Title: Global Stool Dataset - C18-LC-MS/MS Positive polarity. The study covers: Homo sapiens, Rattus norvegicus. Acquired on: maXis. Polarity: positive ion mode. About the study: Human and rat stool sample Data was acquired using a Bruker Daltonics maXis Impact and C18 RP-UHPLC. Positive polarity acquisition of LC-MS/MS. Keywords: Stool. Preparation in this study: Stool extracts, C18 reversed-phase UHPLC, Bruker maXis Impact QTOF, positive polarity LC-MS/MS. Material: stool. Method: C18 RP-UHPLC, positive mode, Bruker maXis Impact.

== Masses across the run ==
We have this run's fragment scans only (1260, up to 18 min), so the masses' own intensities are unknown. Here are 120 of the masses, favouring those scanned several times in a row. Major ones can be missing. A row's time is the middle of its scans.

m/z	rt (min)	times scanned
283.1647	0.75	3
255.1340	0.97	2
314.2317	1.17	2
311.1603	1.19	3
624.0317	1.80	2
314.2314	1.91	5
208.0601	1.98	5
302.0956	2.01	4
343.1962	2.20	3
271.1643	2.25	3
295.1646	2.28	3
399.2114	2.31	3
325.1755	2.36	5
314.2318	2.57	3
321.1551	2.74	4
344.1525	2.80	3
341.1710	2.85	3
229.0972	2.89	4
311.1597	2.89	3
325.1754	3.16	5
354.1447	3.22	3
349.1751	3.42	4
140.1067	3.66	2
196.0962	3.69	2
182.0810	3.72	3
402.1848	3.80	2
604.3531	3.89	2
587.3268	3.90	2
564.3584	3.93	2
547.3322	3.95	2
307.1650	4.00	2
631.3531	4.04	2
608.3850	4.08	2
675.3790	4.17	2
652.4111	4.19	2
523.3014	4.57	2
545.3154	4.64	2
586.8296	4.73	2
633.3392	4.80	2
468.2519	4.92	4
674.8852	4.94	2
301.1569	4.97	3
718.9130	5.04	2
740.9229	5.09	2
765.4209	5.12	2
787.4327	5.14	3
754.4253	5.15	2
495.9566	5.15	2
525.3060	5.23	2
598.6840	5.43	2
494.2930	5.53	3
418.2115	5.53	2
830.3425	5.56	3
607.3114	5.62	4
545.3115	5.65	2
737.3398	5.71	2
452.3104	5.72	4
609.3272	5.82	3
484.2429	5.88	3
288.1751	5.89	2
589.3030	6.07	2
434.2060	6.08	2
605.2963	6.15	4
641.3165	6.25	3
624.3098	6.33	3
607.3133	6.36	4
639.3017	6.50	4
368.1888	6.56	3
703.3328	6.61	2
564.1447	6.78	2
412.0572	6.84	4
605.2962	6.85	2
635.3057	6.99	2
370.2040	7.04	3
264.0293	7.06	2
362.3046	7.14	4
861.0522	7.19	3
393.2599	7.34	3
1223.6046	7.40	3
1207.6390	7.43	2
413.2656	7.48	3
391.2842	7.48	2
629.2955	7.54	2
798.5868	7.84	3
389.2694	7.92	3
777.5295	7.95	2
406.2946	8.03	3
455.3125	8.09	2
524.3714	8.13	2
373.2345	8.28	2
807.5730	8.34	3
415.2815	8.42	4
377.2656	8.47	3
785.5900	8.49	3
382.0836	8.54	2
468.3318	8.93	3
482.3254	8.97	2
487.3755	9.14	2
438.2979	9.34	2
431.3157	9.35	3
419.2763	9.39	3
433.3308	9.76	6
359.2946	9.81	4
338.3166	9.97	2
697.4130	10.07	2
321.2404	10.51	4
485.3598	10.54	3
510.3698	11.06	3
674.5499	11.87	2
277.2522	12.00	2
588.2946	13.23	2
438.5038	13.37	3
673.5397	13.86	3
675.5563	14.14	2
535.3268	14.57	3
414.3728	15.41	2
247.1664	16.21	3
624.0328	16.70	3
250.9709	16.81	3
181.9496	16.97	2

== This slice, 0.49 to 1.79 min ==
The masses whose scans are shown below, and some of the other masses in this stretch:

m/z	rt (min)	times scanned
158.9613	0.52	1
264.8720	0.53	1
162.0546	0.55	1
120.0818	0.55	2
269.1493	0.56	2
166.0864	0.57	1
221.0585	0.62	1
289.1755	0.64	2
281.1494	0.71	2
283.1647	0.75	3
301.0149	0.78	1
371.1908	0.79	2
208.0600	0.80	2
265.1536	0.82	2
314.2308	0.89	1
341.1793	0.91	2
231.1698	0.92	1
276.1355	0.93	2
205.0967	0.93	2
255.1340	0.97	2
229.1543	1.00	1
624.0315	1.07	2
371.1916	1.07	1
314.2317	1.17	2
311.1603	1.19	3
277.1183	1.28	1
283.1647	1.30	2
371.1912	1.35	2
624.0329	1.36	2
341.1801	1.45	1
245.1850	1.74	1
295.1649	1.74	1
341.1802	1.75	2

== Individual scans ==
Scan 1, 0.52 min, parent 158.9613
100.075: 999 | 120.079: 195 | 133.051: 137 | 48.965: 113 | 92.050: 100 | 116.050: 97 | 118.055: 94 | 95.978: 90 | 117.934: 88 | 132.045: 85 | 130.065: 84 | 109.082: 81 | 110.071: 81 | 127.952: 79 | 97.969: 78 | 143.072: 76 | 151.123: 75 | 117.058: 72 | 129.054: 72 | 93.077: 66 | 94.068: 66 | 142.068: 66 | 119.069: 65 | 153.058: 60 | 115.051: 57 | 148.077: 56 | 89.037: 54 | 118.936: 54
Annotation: No confident match or formula.

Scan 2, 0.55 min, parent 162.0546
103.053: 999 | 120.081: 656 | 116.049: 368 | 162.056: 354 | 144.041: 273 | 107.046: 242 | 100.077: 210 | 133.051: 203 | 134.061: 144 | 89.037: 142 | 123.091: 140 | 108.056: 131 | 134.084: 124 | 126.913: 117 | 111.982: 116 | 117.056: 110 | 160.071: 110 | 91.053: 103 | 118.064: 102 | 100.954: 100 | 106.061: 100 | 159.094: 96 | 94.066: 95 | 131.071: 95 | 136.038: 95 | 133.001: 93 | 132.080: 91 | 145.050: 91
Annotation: The ion is C9H8NO2+.

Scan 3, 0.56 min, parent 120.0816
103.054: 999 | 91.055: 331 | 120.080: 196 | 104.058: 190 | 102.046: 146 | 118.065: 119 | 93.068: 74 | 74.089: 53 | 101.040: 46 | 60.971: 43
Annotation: Neutral losses: NH3 to 103.054. Small ions: 118.065 C8H8N+, 103.054 C8H7+.

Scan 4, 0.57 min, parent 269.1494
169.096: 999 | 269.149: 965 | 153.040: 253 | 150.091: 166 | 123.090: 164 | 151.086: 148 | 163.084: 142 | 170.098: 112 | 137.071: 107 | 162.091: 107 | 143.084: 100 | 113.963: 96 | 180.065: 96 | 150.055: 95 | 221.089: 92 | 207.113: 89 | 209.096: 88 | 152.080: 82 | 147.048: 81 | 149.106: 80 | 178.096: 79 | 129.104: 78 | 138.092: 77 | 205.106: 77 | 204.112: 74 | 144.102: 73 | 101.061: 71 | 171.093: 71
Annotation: Ion formula probably C13H21N2O4+. Another ion of the same compound would help confirm this. Estimated probability 0.58.
Assigned peaks: 137.071: C7H9N2O+; 138.092: C8H12NO+; 144.102: C7H14NO2+; 150.055: C8H8NO2+; 150.091: C9H12NO+; 151.086: C8H11N2O+; 162.091: C10H12NO+; 169.096: C8H13N2O2+; 180.065: C9H10NO3+ (loss of C4H11NO); 207.113: C11H15N2O2+ (loss of C2H6O2); 269.149: C13H21N2O4+ (precursor)

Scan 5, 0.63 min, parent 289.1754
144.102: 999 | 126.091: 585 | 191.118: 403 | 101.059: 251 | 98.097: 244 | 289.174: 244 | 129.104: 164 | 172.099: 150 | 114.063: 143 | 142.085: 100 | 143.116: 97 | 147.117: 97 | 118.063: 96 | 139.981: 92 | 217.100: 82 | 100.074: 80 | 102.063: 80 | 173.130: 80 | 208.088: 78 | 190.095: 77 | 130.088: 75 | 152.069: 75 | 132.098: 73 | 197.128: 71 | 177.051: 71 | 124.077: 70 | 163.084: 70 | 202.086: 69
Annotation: Ion formula probably C13H25N2O5+. Estimated probability 0.53.
Assigned peaks: 98.097: C6H12N+; 101.059: C5H9O2+; 126.091: C7H12NO+; 142.085: C7H12NO2+; 144.102: C7H14NO2+; 147.117: C11H15+; 172.099: C11H12N2+•; 177.051: C5H9N2O5+; 191.118: C11H15N2O+; 197.128: C10H17N2O2+ (loss of C3H8O3); 289.174: C13H25N2O5+ (precursor)

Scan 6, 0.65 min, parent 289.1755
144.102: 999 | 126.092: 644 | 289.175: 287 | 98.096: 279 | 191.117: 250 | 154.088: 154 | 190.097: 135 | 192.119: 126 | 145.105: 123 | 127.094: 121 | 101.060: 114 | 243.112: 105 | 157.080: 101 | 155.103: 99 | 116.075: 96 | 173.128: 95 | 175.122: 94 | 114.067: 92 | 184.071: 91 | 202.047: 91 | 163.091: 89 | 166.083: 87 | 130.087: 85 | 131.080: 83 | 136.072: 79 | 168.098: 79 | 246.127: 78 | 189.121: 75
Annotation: Ion formula probably C13H25N2O5+. Estimated probability 0.57.
Assigned peaks: 98.096: C6H12N+; 101.060: C5H9O2+; 126.092: C7H12NO+; 144.102: C7H14NO2+; 173.128: C8H17N2O2+; 175.122: C11H15N2+; 191.117: C11H15N2O+; 289.175: C13H25N2O5+ (precursor)

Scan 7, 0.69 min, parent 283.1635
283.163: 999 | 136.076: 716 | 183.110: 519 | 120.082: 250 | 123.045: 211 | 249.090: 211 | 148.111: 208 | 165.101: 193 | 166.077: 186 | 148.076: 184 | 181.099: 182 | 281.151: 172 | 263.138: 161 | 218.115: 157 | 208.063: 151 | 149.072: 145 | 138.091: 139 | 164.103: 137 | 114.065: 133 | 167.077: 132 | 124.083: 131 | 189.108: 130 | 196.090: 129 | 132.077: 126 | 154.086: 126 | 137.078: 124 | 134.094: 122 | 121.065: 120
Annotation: Small ions: 154.086 C8H12NO2+, 138.091 C8H12NO+, 136.076 C8H10NO+. Often a marker: 136.076 (tyrosine immonium); isomers are possible.

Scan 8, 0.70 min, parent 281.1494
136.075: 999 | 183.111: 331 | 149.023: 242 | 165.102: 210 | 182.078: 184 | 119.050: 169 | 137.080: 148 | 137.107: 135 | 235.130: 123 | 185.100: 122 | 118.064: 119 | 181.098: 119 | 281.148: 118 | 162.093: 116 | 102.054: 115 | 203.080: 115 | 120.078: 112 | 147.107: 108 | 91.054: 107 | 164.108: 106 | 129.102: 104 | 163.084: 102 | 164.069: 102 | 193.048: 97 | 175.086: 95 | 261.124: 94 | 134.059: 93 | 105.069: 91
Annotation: Ion formula probably C14H21N2O4+. Estimated probability 0.53.
Assigned peaks: 91.054: C7H7+; 102.054: C4H8NO2+; 105.069: C8H9+; 118.064: C8H8N+; 119.050: C8H7O+; 129.102: C6H13N2O+; 134.059: C8H8NO+; 136.075: C8H10NO+; 137.107: C8H13N2+; 149.023: C8H5O3+; 165.102: C9H13N2O+; 175.086: C10H11N2O+; 193.048: C10H9O4+ (loss of C4H12N2); 203.080: C11H11N2O2+; 281.148: C14H21N2O4+ (precursor)

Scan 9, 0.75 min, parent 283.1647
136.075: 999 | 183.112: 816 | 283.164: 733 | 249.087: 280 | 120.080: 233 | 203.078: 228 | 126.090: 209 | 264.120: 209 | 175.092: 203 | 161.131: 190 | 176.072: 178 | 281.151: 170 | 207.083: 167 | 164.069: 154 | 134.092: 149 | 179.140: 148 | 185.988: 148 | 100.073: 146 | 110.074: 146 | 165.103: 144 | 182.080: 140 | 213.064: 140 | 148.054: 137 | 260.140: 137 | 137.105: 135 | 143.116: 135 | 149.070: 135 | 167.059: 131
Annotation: Small ions: 120.080 C8H10N+. Often a marker: 120.080 (phenylalanine immonium); isomers are possible. Formula candidates: C14H23N2O4+, score 0.11.

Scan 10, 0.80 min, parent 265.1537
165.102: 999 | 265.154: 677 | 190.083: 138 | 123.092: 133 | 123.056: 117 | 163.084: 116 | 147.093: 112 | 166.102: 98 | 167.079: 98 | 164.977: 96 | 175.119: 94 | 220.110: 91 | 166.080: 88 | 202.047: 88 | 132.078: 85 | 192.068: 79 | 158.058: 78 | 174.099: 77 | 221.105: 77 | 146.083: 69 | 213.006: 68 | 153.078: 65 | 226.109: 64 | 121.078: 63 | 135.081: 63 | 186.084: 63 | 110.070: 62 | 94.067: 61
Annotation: Likely formula C14H20N2O3 ([M+H]+, ion C14H21N2O3+). A better scan would help confirm this. Estimated probability 0.76.
Assigned peaks: 123.056: C6H7N2O+; 123.092: C7H11N2+; 135.081: C9H11O+; 165.102: C9H13N2O+; 265.154: C14H21N2O3+ (precursor)

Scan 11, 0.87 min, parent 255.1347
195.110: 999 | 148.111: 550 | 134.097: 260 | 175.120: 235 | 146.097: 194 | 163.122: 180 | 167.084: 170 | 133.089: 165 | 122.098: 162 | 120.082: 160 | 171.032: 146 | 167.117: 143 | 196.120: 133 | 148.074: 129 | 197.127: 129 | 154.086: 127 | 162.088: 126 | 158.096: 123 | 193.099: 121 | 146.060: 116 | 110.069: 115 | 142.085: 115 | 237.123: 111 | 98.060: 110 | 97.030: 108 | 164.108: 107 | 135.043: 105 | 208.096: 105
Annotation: Ion formula probably C12H19N2O4+. A better scan would help confirm this.

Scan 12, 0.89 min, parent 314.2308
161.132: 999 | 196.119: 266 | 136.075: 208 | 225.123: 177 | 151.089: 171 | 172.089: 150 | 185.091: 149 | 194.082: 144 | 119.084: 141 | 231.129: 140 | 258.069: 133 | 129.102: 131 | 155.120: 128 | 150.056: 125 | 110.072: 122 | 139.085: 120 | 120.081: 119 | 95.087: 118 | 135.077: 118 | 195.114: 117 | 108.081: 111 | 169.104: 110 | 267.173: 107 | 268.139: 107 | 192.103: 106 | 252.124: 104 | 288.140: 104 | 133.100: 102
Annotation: Small ions: 108.081 C7H10N+.

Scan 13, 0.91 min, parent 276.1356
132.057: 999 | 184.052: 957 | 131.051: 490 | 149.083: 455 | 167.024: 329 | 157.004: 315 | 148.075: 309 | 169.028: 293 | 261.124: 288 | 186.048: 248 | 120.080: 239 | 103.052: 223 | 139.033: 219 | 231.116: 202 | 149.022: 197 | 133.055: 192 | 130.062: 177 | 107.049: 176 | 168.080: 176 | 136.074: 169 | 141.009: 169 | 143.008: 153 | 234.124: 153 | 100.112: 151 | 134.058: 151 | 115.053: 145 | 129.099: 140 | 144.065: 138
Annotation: Reads as calcium adduct ion (CaC10H24N2O4+). Estimated probability 0.52.

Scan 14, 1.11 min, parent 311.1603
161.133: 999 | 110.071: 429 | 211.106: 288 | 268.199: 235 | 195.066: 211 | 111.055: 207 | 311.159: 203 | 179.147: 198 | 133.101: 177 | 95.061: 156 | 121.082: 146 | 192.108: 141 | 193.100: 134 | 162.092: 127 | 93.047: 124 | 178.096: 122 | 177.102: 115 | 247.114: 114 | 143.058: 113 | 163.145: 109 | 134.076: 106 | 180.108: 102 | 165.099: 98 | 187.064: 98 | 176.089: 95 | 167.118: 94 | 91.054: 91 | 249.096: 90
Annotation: Small ions: 167.118 C9H15N2O+, 133.101 C10H13+, 111.055 C5H7N2O+, 110.071 C5H8N3+, 95.061 C5H7N2+, 91.054 C7H7+. Often a marker: 110.071 (histidine immonium); isomers are possible.

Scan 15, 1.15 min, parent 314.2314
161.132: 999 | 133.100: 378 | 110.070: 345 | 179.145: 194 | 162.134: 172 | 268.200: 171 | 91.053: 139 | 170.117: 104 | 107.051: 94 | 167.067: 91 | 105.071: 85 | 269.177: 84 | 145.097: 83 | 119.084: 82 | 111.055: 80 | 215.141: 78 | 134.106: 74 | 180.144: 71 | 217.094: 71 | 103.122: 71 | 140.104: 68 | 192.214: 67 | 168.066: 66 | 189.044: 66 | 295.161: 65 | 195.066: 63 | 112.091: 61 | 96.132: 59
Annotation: Ion formula probably C17H32NO4+. Estimated probability 0.55.
Assigned peaks: 91.053: C7H7+; 105.071: C8H9+; 133.100: C10H13+; 161.132: C12H17+; 170.117: C9H16NO2+

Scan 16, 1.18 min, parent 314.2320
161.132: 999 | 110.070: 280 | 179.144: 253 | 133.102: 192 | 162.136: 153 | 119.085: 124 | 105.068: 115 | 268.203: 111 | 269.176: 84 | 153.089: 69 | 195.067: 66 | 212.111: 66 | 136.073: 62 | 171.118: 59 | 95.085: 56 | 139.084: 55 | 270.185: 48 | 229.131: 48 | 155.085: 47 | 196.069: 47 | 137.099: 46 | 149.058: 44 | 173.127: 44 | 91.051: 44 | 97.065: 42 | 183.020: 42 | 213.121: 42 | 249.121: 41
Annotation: Ion formula probably C17H32NO4+. Estimated probability 0.88.
Assigned peaks: 95.085: C7H11+; 97.065: C6H9O+; 119.085: C9H11+; 149.058: C9H9O2+; 155.085: C12H11+; 161.132: C12H17+

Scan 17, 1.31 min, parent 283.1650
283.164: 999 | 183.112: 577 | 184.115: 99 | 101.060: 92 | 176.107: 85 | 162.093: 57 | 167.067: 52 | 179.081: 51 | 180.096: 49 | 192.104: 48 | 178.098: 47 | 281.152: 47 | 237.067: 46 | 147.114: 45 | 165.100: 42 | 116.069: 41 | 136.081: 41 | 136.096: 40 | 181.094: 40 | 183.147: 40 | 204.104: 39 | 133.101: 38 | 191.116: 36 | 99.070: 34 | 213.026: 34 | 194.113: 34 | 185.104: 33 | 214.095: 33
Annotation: Ion formula probably C14H23N2O4+. Another ion of the same compound would help confirm this. Estimated probability 0.78.
Assigned peaks: 101.060: C5H9O2+; 116.069: C5H10NO2+; 133.101: C10H13+; 136.096: C5H14NO3+; 176.107: C11H14NO+; 179.081: C9H11N2O2+; 183.112: C9H15N2O2+; 283.164: C14H23N2O4+ (precursor)

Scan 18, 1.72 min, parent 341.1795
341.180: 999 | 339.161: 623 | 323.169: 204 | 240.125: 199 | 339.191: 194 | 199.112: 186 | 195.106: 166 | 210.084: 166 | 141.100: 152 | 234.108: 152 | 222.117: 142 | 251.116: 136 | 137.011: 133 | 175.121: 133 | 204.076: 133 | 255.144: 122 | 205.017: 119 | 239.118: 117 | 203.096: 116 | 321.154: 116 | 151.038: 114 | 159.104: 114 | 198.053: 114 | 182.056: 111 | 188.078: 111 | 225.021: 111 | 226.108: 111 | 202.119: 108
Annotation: Neutral losses: H2O to 323.169.

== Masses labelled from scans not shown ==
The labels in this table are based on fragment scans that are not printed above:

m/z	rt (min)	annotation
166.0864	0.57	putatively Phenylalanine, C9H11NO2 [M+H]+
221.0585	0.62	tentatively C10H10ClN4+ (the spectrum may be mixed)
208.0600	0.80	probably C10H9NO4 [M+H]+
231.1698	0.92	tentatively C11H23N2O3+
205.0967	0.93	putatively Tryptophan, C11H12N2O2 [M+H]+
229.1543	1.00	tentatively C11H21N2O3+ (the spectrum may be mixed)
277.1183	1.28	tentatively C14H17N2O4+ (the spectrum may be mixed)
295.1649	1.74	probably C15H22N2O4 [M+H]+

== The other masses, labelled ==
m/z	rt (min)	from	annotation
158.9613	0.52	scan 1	unassigned
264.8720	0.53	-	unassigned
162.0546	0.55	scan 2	probably C9H8NO2+
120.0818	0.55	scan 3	unassigned
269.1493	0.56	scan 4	tentatively C13H21N2O4+
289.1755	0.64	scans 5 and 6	tentatively C13H25N2O5+
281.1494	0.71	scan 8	tentatively C14H21N2O4+
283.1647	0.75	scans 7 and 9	unassigned
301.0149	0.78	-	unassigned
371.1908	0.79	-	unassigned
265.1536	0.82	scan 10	probably C14H20N2O3 [M+H]+
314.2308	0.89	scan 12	unassigned
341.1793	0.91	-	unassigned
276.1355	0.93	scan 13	probably a calcium adduct ion
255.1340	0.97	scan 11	tentatively C12H19N2O4+
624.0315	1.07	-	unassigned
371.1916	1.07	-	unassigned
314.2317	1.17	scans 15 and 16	tentatively C17H32NO4+
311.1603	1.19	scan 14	unassigned
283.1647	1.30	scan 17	tentatively C14H23N2O4+
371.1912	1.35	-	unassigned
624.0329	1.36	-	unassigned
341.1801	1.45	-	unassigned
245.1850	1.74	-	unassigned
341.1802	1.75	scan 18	unassigned